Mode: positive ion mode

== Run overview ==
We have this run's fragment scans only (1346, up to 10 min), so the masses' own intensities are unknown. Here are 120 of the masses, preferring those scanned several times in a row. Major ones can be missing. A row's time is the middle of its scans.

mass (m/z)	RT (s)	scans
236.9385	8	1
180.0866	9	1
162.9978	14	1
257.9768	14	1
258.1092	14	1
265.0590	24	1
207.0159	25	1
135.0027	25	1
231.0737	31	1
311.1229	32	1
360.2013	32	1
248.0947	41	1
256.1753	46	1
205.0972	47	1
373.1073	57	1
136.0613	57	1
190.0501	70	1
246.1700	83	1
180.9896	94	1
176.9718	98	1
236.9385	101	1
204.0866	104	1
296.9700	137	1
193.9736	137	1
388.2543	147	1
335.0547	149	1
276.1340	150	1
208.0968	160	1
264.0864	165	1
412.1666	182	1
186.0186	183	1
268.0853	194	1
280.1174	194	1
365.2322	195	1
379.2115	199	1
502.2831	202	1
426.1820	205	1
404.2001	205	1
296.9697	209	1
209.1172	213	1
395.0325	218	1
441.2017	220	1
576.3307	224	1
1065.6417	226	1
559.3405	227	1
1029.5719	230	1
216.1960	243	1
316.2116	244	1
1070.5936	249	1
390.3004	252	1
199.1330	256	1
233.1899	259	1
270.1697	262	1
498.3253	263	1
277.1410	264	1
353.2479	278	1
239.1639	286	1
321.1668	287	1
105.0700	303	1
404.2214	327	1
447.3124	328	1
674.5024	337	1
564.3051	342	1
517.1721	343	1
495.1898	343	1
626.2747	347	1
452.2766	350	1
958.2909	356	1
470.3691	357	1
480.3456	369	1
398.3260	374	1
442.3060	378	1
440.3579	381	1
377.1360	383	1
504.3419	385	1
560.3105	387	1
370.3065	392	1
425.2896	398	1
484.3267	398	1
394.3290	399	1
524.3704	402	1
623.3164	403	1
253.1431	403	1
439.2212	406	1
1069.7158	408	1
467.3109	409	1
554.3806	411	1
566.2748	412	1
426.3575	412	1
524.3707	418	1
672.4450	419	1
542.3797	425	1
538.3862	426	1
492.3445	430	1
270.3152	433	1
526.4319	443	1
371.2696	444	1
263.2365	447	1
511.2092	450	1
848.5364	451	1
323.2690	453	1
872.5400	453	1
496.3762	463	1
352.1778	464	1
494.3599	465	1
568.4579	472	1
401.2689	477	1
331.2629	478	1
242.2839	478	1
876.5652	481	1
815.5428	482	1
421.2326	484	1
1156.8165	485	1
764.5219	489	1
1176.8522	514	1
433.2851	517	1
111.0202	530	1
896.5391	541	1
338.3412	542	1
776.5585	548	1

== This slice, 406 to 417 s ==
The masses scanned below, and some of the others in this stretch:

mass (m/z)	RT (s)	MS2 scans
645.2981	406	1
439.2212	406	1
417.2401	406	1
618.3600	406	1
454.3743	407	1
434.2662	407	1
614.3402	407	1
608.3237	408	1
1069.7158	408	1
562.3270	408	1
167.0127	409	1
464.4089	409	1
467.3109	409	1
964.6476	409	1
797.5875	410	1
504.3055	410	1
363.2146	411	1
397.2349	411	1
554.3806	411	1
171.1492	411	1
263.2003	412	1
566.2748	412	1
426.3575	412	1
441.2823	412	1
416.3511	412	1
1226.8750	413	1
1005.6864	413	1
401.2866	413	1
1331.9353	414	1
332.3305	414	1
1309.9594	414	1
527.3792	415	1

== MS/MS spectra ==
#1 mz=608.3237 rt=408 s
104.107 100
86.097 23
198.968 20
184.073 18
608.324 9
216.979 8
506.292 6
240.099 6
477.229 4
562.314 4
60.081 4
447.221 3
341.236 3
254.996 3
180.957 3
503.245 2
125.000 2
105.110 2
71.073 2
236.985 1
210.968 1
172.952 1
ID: Low-mass fragments fit 104.107 C5H14NO+, 86.097 C5H12N+. Often a marker: 104.107 (choline); isomers are possible. No formula scored well. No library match.

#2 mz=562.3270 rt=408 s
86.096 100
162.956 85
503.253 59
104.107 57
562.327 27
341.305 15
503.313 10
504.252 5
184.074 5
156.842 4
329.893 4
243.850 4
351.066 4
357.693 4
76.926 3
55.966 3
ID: Probably LPC 18:0, C26H54NO7P, as [M+K]+.
Peak assignments:
562.327 C26H54KNO7P+ precursor
503.253 C23H45KO7P+ (loss of C3H9N)
341.305 C21H41O3+
162.956 C2H5KO4P+
104.107 C5H14NO+
86.096 C5H12N+

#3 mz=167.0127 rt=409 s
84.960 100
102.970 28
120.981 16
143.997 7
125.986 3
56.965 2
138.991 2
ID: Reads as inorganic or metal-containing ion.

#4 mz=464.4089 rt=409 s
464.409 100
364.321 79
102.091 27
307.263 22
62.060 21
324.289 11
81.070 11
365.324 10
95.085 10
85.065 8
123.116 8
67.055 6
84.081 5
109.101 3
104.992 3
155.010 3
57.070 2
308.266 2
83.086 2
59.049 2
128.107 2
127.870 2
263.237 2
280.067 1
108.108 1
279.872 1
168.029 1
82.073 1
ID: Likely formula C29H53NO3 ([M+H]+, ion C29H54NO3+). Class: Fatty Acyls.
Peak assignments:
464.409 C29H54NO3+ precursor
364.321 C23H42NO2+
324.289 C20H38NO2+
307.263 C20H35O2+
123.116 C9H15+
102.091 C5H12NO+
95.085 C7H11+
85.065 C5H9O+
84.081 C5H10N+
81.070 C6H9+
67.055 C5H7+
62.060 C2H8NO+
Structure candidates for C29H53NO3 [M+H]+, most likely first:
CCCCCC=CCC=CCCCCCCCC(=O)OCCN1C(C)(C)CC(O)CC1(C)C (in silico), p=0.20
not listed, p=0.80

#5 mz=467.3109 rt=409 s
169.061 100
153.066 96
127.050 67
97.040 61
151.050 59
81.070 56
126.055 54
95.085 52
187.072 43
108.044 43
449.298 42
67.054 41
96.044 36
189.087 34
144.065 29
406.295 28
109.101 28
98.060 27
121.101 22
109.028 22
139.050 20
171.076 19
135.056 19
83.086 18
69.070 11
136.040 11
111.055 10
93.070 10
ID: Best ion formula, uncertain: C25H43N2O6+.
Peak assignments:
406.295 C24H40NO4+ (loss of CH3NO2)
189.087 C7H13N2O4+
187.072 C7H11N2O4+
171.076 C7H11N2O3+
169.061 C7H9N2O3+
153.066 C7H9N2O2+
151.050 C7H7N2O2+
144.065 C6H10NO3+
139.050 C6H7N2O2+
136.040 C7H6NO2+
135.056 C7H7N2O+
127.050 C5H7N2O2+
126.055 C6H8NO2+
121.101 C9H13+
111.055 C5H7N2O+
109.101 C8H13+
109.028 C6H5O2+
108.044 C6H6NO+
98.060 C5H8NO+
97.040 C4H5N2O+
96.044 C5H6NO+
95.085 C7H11+
93.070 C7H9+
83.086 C6H11+
81.070 C6H9+
69.070 C5H9+
67.054 C5H7+

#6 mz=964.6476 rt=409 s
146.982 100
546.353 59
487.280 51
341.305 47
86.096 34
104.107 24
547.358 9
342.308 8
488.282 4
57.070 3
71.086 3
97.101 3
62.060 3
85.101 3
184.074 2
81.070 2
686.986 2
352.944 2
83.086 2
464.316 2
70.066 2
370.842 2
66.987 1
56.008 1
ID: Best ion formula, uncertain: C46H97N2O14P2+. What was isolated is the M+1 isotope of that ion.

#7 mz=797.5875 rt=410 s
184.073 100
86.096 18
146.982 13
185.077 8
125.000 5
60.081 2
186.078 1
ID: Best ion formula, uncertain: C45H83NO8P+.

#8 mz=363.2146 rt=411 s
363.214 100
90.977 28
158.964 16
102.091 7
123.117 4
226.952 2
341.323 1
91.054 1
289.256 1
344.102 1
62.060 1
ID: Low-mass fragments fit 123.117 C9H15+, 102.091 C5H12NO+. No formula scored well. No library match.

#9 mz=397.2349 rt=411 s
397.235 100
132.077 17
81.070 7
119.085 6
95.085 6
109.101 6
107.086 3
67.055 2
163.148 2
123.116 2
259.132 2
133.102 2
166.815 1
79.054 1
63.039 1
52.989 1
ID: Best ion formula, uncertain: C23H34NaO4+.
Peak assignments:
397.235 C23H34NaO4+ precursor
163.148 C12H19+
133.102 C10H13+
123.116 C9H15+
119.085 C9H11+
109.101 C8H13+
107.086 C8H11+
95.085 C7H11+
81.070 C6H9+
79.054 C6H7+
67.055 C5H7+

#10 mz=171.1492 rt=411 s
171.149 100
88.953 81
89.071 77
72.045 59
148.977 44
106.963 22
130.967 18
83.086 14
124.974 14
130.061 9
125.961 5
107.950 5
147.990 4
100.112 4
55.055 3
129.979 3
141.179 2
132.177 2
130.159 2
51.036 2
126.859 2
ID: Likely formula C9H18N2O ([M+H]+, ion C9H19N2O+).

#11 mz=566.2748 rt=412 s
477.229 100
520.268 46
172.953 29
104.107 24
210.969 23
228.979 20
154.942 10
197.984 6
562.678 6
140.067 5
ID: Mass differences fit CH2O2 to 520.268. Low-mass fragments fit 104.107 C5H14NO+. Often a marker: 104.107 (choline); isomers are possible. No formula scored well. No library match.

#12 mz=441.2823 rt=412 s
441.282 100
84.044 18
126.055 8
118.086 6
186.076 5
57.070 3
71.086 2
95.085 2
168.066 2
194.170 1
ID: The ion is C22H42NaO7+. This ion alone may not settle the call.

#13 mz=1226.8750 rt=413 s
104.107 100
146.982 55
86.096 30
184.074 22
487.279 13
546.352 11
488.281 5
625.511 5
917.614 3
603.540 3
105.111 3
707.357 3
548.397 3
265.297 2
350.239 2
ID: Low-mass fragments fit 104.107 C5H14NO+, 86.096 C5H12N+. Often a marker: 104.107 (choline); isomers are possible. No formula scored well. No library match.

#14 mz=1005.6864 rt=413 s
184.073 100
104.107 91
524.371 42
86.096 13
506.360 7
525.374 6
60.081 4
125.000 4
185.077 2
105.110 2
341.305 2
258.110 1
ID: Low-mass fragments fit 104.107 C5H14NO+, 86.096 C5H12N+. Often a marker: 104.107 (choline); isomers are possible. No formula scored well. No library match.

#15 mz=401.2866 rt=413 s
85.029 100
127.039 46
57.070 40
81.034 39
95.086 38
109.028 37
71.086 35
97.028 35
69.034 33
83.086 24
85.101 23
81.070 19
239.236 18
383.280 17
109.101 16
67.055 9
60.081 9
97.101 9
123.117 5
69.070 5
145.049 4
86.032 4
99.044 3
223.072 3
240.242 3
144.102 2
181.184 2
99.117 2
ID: Best ion formula, uncertain: C18H37N6O4+. The call may need more than this one scan.
Peak assignments:
145.049 C6H9O4+
127.039 C6H7O3+
123.117 C9H15+
109.101 C8H13+
109.028 C6H5O2+
97.101 C7H13+
97.028 C5H5O2+
95.086 C7H11+
85.101 C6H13+
85.029 C4H5O2+
83.086 C6H11+
81.070 C6H9+
81.034 C5H5O+
71.086 C5H11+
69.070 C5H9+
69.034 C4H5O+
67.055 C5H7+
60.081 C3H10N+
57.070 C4H9+

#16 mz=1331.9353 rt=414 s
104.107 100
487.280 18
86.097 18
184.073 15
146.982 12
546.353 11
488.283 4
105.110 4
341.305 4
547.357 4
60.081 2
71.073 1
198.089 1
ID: Low-mass fragments fit 104.107 C5H14NO+, 86.097 C5H12N+. Often a marker: 104.107 (choline); isomers are possible. No formula scored well. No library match.

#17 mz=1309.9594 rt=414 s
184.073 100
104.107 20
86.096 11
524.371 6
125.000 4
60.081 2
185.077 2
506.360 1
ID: Low-mass fragments fit 104.107 C5H14NO+, 86.096 C5H12N+. Often a marker: 104.107 (choline); isomers are possible. No formula scored well. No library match.

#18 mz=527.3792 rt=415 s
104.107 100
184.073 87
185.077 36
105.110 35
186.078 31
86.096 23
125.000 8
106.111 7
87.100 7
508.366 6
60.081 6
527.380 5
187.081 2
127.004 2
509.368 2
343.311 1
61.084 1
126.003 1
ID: Low-mass fragments fit 104.107 C5H14NO+, 86.096 C5H12N+, 60.081 C3H10N+. Often a marker: 104.107 (choline); isomers are possible. No formula scored well. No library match.

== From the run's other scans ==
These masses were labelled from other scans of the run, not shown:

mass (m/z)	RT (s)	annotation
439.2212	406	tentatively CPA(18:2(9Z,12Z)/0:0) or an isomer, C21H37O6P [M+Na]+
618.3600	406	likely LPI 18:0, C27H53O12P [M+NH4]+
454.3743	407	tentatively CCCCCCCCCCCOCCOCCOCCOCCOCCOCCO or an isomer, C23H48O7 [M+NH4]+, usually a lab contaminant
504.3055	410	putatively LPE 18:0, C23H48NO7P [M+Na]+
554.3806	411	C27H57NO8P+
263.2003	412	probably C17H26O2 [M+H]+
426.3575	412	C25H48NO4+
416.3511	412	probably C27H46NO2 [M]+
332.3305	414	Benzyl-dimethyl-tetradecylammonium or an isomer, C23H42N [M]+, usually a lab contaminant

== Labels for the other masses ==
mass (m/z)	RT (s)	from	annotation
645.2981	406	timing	probably [M+2Na-H]+ of the molecule that gives 618.3600 (likely LPI 18:0)
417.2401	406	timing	probably [M+H]+ of the molecule that gives 439.2212 (tentatively CPA(18:2(9Z,12Z)/0:0) or an isomer)
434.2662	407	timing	probably [M+NH4]+ of the molecule that gives 439.2212 (tentatively CPA(18:2(9Z,12Z)/0:0) or an isomer)
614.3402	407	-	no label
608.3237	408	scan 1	no label
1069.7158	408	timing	probably [2M+Na]+ of the molecule that gives 562.3270 (likely LPC 18:0)
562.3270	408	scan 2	likely LPC 18:0, C26H54NO7P [M+K]+
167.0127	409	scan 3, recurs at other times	probably an inorganic or metal-containing ion (perhaps background, or a peak's tail)
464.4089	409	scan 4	probably C29H53NO3 [M+H]+
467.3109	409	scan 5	tentatively C25H43N2O6+
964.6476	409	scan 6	perhaps an isotope peak of C46H97N2O14P2+
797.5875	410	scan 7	perhaps an isotope peak of C45H83NO8P+
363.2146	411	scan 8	no label
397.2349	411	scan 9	tentatively C23H34NaO4+
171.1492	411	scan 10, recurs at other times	probably C9H18N2O [M+H]+ (perhaps background, or a peak's tail)
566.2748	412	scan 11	no label
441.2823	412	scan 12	probably C22H42NaO7+
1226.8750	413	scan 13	no label
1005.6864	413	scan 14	no label
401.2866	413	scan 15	tentatively C18H37N6O4+
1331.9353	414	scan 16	no label
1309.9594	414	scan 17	no label
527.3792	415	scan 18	no label

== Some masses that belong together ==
- At 406 s, 3 masses probably come from one molecule, tentatively CPA(18:2(9Z,12Z)/0:0) or an isomer (C21H37O6P): 439.2212 [M+Na]+, 417.2401 [M+H]+ and 434.2662 [M+NH4]+.
- At 406 s, 2 masses probably come from one molecule, likely LPI 18:0 (C27H53O12P): 618.3600 [M+NH4]+ and 645.2981 [M+2Na-H]+.
- At 408 s, 2 masses probably come from one molecule, likely LPC 18:0 (C26H54NO7P): 562.3270 [M+K]+ and 1069.7158 [2M+Na]+.